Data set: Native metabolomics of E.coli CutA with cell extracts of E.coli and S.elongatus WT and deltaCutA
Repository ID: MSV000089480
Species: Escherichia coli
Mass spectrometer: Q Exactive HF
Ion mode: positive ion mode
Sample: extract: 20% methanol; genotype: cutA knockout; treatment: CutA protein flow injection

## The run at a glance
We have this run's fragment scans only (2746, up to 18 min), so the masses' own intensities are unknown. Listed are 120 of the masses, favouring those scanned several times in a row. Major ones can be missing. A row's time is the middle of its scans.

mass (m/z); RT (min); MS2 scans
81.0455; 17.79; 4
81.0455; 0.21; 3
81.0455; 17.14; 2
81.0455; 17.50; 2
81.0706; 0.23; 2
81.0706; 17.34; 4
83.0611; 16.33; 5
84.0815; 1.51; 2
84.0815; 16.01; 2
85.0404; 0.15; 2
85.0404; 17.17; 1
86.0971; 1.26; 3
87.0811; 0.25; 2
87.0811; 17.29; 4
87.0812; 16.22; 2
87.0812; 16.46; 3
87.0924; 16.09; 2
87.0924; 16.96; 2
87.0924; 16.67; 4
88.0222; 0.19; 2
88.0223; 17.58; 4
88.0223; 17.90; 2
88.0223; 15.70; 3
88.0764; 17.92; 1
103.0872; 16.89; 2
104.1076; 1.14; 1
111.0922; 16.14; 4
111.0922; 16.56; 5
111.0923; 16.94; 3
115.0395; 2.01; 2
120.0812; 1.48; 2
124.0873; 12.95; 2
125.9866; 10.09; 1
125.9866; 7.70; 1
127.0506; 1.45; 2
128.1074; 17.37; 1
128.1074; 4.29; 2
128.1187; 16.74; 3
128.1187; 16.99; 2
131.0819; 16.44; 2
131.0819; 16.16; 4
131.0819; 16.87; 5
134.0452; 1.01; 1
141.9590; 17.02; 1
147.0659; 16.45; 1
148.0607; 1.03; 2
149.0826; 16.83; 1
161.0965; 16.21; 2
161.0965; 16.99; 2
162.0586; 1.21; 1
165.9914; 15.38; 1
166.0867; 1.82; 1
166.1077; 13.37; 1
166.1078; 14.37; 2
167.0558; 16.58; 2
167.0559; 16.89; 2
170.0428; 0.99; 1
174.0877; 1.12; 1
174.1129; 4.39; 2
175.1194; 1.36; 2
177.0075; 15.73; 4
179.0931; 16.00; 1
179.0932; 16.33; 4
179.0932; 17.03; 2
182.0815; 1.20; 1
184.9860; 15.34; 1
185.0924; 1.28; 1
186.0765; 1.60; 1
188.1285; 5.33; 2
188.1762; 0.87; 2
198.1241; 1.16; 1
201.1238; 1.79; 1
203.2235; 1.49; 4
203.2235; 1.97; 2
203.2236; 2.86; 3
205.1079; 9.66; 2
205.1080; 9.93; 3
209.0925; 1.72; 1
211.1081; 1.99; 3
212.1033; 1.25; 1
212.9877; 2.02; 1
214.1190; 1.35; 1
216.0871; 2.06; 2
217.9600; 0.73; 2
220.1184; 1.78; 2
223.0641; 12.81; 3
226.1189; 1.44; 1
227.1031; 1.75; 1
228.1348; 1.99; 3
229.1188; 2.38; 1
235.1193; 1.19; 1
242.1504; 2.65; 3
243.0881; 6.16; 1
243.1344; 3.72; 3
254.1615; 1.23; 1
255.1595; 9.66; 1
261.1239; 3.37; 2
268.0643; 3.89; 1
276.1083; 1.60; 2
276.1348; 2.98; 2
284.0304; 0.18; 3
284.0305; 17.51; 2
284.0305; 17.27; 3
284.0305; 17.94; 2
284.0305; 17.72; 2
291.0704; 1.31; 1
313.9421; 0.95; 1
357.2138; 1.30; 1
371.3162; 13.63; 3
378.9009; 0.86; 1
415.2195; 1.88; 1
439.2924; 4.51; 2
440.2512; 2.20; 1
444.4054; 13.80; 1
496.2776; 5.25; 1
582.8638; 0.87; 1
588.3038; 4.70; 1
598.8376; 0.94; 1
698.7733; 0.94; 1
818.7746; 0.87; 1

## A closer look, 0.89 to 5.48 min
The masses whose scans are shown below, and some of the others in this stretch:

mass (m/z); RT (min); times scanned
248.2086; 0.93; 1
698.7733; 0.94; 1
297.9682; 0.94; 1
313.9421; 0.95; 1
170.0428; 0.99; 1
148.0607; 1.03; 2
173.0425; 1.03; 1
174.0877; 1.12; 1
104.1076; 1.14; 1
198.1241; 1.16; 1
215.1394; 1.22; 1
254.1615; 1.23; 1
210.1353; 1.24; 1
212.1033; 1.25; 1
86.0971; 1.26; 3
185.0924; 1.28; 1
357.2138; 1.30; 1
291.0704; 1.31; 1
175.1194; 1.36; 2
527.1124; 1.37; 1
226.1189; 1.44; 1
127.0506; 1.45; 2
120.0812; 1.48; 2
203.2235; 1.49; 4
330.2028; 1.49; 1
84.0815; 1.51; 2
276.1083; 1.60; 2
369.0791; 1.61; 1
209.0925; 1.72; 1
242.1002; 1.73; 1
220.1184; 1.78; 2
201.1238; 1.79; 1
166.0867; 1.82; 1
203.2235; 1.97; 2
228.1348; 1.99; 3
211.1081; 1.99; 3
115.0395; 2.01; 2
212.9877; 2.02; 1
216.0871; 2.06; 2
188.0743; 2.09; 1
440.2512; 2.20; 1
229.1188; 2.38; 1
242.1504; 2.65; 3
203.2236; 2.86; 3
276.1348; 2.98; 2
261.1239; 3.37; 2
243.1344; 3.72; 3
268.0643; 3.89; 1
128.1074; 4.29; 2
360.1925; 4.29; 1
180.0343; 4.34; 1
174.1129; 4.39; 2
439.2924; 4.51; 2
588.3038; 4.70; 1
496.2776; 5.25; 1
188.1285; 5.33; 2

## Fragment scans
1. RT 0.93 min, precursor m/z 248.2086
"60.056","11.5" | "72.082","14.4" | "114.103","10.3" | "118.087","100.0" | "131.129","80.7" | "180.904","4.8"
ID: Fragments with one fitting formula: 131.129 C5H15N4+, 114.103 C5H12N3+. Ranked ion formulas (unconfirmed): C10H26N5O2+ 0.49.

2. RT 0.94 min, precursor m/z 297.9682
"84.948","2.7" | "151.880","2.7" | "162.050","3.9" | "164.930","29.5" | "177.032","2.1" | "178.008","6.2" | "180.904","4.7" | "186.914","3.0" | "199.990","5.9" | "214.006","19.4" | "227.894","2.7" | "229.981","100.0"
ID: Probably not a sample metabolite as such: salt cluster ion, C6H8NO6Na3K+.

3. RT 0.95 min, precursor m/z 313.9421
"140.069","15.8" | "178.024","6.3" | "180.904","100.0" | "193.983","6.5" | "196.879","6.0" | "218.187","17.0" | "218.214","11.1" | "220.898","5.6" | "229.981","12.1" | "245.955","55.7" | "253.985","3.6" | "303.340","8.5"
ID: Reads as inorganic or metal-containing ion.

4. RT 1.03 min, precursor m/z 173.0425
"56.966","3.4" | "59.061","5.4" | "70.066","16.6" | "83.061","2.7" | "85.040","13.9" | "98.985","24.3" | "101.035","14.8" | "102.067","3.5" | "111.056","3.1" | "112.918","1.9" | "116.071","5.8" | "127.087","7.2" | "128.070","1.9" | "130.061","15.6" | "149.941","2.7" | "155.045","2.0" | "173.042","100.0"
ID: Fragments with one fitting formula: 102.067 C3H8N3O+, 101.035 C3H5N2O2+.

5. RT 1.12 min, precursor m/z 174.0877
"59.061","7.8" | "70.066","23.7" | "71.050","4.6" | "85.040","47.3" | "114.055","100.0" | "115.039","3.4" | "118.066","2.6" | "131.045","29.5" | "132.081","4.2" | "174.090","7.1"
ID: Ion formula probably C6H12N3O3+.
Ranked candidates for C6H11N3O3 [M+H]+: 2-oxoarginine, N=C(N)NCCCC(=O)C(=O)O, p=0.29; other, p=0.71
Annotated peaks: 59.061: C2H7N2+; 70.066: C4H8N+; 71.050: C4H7O+; 85.040: C3H5N2O+; 114.055: C5H8NO2+; 131.045: C4H7N2O3+; 174.090: C6H12N3O3+ precursor

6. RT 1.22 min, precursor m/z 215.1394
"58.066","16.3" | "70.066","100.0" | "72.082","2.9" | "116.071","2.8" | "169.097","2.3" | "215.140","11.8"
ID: [M+H]+ of C10H18N2O3; probably H-Pro-Val-OH, CC(C)C(NC(=O)C1CCCN1)C(=O)O or a near isomer. Likely class: Carboxylic acids and derivatives.
Annotated peaks: 58.066: C3H8N+; 70.066: C4H8N+; 215.140: C10H19N2O3+ precursor

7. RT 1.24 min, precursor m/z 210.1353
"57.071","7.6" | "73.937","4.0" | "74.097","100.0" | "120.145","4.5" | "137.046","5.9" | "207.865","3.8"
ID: Fragments with one fitting formula: 74.097 C4H12N+.

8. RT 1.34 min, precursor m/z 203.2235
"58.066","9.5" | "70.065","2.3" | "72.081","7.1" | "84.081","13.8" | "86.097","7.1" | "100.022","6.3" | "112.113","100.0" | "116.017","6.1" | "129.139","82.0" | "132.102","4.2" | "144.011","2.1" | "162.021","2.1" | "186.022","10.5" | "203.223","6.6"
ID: Ion formula C10H27N4+; adduct and structure open. This scan alone may not settle the call. Much of the strong signal is not assigned to this ion.

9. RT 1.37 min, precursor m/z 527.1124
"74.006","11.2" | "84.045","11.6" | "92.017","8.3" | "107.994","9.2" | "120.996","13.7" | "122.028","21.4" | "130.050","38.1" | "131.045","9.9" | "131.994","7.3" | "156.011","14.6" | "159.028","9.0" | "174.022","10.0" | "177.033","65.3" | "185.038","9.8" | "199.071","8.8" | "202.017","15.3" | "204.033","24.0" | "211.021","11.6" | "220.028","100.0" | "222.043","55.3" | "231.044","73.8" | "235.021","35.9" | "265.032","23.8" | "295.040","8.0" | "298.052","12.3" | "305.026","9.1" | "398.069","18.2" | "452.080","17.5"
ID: Mass differences fit C2H5NO2 to 452.080, C5H7NO3 to 398.069. Fragments with one fitting formula: 130.050 C5H8NO3+, 84.045 C4H6NO+. Ranked ion formulas (unconfirmed): C17H27N4O11S2+ 0.34.

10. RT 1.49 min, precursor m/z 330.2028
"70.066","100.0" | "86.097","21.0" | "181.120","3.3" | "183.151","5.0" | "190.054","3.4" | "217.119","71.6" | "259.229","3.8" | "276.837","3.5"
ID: Tentatively Ile-Pro-Thr, CCC(C)C(N)C(=O)N1CCCC1C(=O)NC(C(=O)O)C(C)O or a related isomer (C15H27N3O5, [M+H]+). Likely class: Carboxylic acids and derivatives.
Annotated peaks: 70.066: C4H8N+; 86.097: C5H12N+; 183.151: C10H19N2O+; 217.119: C9H17N2O4+

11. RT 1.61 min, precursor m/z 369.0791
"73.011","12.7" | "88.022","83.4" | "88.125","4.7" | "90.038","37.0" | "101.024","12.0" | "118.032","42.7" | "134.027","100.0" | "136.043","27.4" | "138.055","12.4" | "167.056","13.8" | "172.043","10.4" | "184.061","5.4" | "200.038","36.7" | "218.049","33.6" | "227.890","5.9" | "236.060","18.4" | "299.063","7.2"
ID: Ion formula probably C12H21N2O7S2+. Likely class: Carboxylic acids and derivatives.
Annotated peaks: 73.011: C3H5S+; 88.022: C3H6NS+; 90.038: C3H8NS+; 101.024: C4H5O3+; 118.032: C4H8NOS+; 134.027: C4H8NO2S+; 136.043: C4H10NO2S+; 138.055: C7H8NO2+; 172.043: C7H10NO2S+; 184.061: C8H10NO4+; 200.038: C8H10NO3S+; 218.049: C8H12NO4S+; 236.060: C8H14NO5S+; 299.063: C10H19O6S2+

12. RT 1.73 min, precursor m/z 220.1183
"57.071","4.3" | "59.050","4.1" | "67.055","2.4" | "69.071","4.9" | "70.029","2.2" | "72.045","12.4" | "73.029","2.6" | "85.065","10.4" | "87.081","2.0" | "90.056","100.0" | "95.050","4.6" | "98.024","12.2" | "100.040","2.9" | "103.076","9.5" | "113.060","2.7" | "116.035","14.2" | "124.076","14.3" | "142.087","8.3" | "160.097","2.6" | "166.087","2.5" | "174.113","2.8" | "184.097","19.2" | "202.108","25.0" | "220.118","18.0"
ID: [M+H]+, C9H17NO5, CC(C)(CO)C(O)C(=O)NCCC(=O)O, pantothenic acid [level 2]. Belongs to Organic oxygen compounds / Organooxygen compounds.
Annotated peaks: 57.071: C4H9+; 59.050: C3H7O+; 67.055: C5H7+; 69.071: C5H9+; 70.029: C3H4NO+; 72.045: C3H6NO+; 73.029: C3H5O2+; 85.065: C5H9O+; 87.081: C5H11O+; 90.056: C3H8NO2+; 95.050: C6H7O+; 98.024: C4H4NO2+; 100.040: C4H6NO2+; 103.076: C5H11O2+ from *C(O)C(C)(C)CO; 113.060: C6H9O2+; 116.035: C4H6NO3+ from *C(=O)NCCC(=O)O; 124.076: C7H10NO+; 142.087: C7H12NO2+; 160.097: C7H14NO3+ from *CNC(=O)C(O)C(C)(C)CO; 166.087: C9H12NO2+; 174.113: C8H16NO3+; 184.097: C9H14NO3+; 202.108: C9H16NO4+; 220.118: C9H18NO5+ precursor

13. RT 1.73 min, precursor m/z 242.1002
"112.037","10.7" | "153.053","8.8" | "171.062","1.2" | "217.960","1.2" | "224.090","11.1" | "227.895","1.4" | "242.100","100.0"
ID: Comes out with scan 12, and the two masses fit one molecule, C9H17NO5, as [M+H]+ there and [M+Na]+ here. Likely pantothenic acid, CC(C)(CO)C(O)C(=O)NCCC(=O)O (C9H17NO5, [M+Na]+).
Ranked candidates for C9H17NO5 [M+Na]+: pantothenic acid, CC(C)(CO)C(O)C(=O)NCCC(=O)O, p=0.85; other, p=0.15
Annotated peaks: 112.037: C3H7NNaO2+; 153.053: C6H10NaO3+; 224.090: C9H15NNaO4+; 242.100: C9H17NNaO5+ precursor

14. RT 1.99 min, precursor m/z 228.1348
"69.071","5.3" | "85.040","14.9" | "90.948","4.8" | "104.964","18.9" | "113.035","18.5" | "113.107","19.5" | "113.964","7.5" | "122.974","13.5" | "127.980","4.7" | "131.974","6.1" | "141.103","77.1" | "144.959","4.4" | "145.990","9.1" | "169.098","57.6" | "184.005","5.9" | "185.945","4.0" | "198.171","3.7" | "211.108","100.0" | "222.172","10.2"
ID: Ion C10H18N3O3+, likely [M+H]+ of C10H17N3O3; structure open. Likely class: Carboxylic acids and derivatives.
Ranked candidates for C10H17N3O3 [M+H]+: Cordycedipeptide A, CCC(C)C1NC(=O)C(CC(N)=O)NC1=O, p=0.39; CC(C)CC1NC(=O)C(CC(N)=O)NC1=O, p=0.20; other, p=0.41
Annotated peaks: 69.071: C5H9+; 85.040: C3H5N2O+; 113.035: C4H5N2O2+; 113.107: C6H13N2+; 141.103: C7H13N2O+; 169.098: C8H13N2O2+; 211.108: C10H15N2O3+

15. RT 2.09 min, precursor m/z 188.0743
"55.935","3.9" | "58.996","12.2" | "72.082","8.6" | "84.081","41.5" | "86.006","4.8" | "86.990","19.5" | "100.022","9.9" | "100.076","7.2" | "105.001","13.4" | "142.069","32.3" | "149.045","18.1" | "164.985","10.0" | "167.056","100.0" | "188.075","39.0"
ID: Ion formula C8H14NO2S+; adduct and structure open. Possibly formed in the source.
Annotated peaks: 58.996: C2H3S+; 72.082: C4H10N+; 84.081: C5H10N+; 86.006: C3H4NS+; 86.990: C3H3OS+; 100.022: C4H6NS+; 100.076: C5H10NO+; 105.001: C3H5O2S+; 142.069: C7H12NS+; 188.075: C8H14NO2S+ precursor

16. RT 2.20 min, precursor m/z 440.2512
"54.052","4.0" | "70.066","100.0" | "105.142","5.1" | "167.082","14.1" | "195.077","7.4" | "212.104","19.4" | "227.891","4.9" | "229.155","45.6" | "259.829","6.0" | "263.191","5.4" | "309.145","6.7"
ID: Ion formula probably C20H34N5O6+. The call may need more than this one scan.
Ranked candidates for C20H33N5O6 [M+H]+: CC(C)C(NC(=O)C1CCCN1)C(=O)N1CCCC1C(=O)NC(CCC(N)=O)C(=O)O (in silico), p=0.10; CC(C)C(N)C(=O)N1CCCC1C(=O)N1CCCC1C(=O)NC(CCC(N)=O)C(=O)O (in silico), p=0.03; other, p=0.87
Annotated peaks: 70.066: C4H8N+; 167.082: C8H11N2O2+; 195.077: C9H11N2O3+; 212.104: C9H14N3O3+; 229.155: C11H21N2O3+; 309.145: C15H21N2O5+

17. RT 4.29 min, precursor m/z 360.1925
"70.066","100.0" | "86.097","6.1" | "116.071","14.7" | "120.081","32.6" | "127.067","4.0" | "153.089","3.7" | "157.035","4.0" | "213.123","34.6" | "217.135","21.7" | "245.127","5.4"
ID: Tentatively Phe-Pro-Pro, NC(Cc1ccccc1)C(=O)N1CCCC1C(=O)N1CCCC1C(=O)O or a related isomer (C19H25N3O4, [M+H]+). Likely class: Polypeptides.
Annotated peaks: 70.066: C4H8N+; 86.097: C5H12N+; 116.071: C5H10NO2+; 120.081: C8H10N+; 213.123: C10H17N2O3+; 217.135: C13H17N2O+

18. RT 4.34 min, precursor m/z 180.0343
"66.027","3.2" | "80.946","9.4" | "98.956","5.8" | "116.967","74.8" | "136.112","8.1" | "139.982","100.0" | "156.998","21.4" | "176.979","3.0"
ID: Reads as inorganic or metal-containing ion.

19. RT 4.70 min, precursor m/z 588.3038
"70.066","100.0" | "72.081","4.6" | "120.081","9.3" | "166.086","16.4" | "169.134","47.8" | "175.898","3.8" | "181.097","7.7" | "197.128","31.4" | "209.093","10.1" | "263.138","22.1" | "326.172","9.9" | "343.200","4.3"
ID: Tentatively CC(C)C(NC(=O)C1CCCN1)C(=O)NC(CCC(=O)O)C(=O)N1CCCC1C(=O)NC(Cc1ccccc1)C(=O)O or a related isomer (C29H41N5O8, [M+H]+).
Ranked candidates for C29H41N5O8 [M+H]+: CC(C)C(NC(=O)C1CCCN1)C(=O)NC(CCC(=O)O)C(=O)N1CCCC1C(=O)NC(Cc1ccccc1)C(=O)O, p=0.39; CC(C)C(N)C(=O)N1CCCC1C(=O)NC(CCC(=O)O)C(=O)N1CCCC1C(=O)NC(Cc1ccccc1)C(=O)O (in silico), p=0.06; other, p=0.55
Annotated peaks: 70.066: C4H8N+; 72.081: C4H10N+; 120.081: C8H10N+; 166.086: C9H12NO2+; 169.134: C9H17N2O+; 197.128: C10H17N2O2+; 209.093: C10H13N2O3+; 326.172: C15H24N3O5+; 343.200: C15H27N4O5+

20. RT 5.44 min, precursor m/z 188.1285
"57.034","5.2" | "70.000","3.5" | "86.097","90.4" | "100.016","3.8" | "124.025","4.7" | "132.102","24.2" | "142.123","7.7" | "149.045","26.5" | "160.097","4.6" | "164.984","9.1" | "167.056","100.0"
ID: Ion C9H18NO3+, likely [M+H]+ of C9H17NO3; structure open. Much of the strong signal is not assigned to this ion.

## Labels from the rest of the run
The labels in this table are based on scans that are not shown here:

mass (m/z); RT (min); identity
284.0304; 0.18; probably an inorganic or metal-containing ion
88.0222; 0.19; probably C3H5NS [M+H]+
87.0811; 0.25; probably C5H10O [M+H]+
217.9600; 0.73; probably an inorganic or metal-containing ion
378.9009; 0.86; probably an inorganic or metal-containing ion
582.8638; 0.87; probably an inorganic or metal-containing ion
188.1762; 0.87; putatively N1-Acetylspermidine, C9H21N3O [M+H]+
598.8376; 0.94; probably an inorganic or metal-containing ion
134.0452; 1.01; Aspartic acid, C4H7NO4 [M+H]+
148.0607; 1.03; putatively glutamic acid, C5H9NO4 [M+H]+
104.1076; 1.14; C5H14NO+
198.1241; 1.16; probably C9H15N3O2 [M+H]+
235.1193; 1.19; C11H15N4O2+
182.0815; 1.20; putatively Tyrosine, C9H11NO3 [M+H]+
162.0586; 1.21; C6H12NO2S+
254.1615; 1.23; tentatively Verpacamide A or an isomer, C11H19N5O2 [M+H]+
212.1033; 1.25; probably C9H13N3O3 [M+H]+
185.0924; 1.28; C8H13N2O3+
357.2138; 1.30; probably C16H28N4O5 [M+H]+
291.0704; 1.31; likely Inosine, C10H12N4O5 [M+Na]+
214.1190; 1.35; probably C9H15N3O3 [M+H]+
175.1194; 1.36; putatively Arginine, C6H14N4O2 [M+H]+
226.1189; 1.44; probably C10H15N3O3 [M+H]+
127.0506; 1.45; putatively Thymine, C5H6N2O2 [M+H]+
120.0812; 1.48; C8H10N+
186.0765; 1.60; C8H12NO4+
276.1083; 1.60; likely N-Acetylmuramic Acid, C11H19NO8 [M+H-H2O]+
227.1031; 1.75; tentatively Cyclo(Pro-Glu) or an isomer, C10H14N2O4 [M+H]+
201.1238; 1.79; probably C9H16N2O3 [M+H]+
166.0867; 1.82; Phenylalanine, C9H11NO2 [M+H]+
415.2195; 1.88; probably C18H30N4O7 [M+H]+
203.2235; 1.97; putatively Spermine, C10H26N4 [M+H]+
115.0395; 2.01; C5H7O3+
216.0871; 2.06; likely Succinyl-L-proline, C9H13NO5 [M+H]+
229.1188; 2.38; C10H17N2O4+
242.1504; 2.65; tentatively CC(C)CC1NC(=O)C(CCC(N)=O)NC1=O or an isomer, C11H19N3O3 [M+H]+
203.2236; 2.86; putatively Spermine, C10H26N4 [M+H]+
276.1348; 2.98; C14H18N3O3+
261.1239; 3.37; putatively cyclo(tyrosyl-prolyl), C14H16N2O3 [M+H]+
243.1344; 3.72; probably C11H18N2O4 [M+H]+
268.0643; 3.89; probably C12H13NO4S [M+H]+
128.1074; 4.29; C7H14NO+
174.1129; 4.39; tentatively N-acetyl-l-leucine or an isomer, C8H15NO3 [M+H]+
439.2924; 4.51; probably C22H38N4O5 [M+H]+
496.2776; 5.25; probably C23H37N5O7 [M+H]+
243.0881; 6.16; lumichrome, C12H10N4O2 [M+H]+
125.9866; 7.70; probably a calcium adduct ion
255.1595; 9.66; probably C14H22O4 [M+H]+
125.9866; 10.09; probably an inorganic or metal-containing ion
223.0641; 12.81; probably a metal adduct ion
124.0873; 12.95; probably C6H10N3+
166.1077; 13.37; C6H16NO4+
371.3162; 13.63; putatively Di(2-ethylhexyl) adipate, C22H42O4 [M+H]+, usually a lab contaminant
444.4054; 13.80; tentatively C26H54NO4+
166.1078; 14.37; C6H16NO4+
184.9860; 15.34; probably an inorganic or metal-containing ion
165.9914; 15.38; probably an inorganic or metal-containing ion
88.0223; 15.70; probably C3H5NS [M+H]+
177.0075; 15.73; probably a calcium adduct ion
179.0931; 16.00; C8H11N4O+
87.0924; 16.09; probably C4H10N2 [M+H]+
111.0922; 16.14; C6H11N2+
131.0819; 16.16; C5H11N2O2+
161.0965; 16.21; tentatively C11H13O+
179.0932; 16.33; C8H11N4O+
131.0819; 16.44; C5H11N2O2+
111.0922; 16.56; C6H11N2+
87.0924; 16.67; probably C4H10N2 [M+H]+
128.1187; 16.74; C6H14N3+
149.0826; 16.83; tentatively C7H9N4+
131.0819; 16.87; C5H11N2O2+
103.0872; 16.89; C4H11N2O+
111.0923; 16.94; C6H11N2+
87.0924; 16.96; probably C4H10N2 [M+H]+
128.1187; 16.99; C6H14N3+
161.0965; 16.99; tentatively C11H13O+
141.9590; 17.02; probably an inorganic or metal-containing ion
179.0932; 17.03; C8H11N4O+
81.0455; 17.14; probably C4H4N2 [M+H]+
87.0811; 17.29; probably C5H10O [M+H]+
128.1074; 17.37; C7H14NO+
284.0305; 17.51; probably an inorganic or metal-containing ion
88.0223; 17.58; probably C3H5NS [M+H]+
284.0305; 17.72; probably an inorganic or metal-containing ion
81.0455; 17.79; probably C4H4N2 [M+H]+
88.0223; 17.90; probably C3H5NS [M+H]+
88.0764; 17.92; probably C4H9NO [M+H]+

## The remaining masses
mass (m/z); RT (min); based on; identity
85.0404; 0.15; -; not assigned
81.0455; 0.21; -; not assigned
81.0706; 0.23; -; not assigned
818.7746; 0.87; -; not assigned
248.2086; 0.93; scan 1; not assigned
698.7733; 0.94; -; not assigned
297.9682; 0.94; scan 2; probably a salt cluster ion
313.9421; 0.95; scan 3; probably an inorganic or metal-containing ion
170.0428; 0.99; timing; probably [M+Na]+ of the molecule that gives 148.0607 (putatively glutamic acid)
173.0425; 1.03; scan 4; not assigned
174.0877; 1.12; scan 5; tentatively C6H12N3O3+
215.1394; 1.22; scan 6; likely H-Pro-Val-OH or an isomer, C10H18N2O3 [M+H]+
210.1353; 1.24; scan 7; not assigned
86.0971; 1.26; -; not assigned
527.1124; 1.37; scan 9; not assigned
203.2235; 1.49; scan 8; probably C10H27N4+ (the spectrum may be mixed)
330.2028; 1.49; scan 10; tentatively Ile-Pro-Thr or an isomer, C15H27N3O5 [M+H]+
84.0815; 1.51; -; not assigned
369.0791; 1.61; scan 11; tentatively C12H21N2O7S2+
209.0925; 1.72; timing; probably [M+H-H2O]+ of the molecule that gives 227.1031 (tentatively Cyclo(Pro-Glu) or an isomer)
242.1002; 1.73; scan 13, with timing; probably [M+Na]+ of the molecule that gives 220.1184 (putatively pantothenic acid)
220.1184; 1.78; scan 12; putatively pantothenic acid, C9H17NO5 [M+H]+
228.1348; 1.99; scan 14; probably C10H17N3O3 [M+H]+
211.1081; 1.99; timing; probably [M+H-NH3]+ of the molecule that gives 228.1348 (C10H17N3O3)
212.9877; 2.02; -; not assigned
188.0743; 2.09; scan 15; probably C8H14NO2S+
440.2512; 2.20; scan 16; tentatively C20H34N5O6+
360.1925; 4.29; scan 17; tentatively Phe-Pro-Pro or an isomer, C19H25N3O4 [M+H]+
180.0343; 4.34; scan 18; probably an inorganic or metal-containing ion
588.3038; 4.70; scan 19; tentatively CC(C)C(NC(=O)C1CCCN1)C(=O)NC(CCC(=O)O)C(=O)N1CCCC1C(=O)NC(Cc1ccccc1)C(=O)O or an isomer, C29H41N5O8 [M+H]+
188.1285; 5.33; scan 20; probably C9H17NO3 [M+H]+ (the spectrum may be mixed)
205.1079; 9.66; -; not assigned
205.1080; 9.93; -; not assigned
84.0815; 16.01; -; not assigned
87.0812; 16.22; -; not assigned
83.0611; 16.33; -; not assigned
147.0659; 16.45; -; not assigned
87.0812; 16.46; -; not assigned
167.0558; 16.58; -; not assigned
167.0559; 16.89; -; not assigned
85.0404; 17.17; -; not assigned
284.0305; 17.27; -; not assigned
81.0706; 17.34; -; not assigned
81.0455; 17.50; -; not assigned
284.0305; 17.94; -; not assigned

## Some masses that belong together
- At 1.03 min, 2 masses probably come from one molecule, putatively glutamic acid (C5H9NO4): 148.0607 [M+H]+ and 170.0428 [M+Na]+.
- At 1.75 min, 2 masses probably come from one molecule, tentatively Cyclo(Pro-Glu) or an isomer (C10H14N2O4): 227.1031 [M+H]+ and 209.0925 [M+H-H2O]+.
- At 1.78 min, 2 masses probably come from one molecule, putatively pantothenic acid (C9H17NO5): 220.1184 [M+H]+ and 242.1002 [M+Na]+.
- At 1.99 min, 2 masses probably come from one molecule, C10H17N3O3: 228.1348 [M+H]+ and 211.1081 [M+H-NH3]+.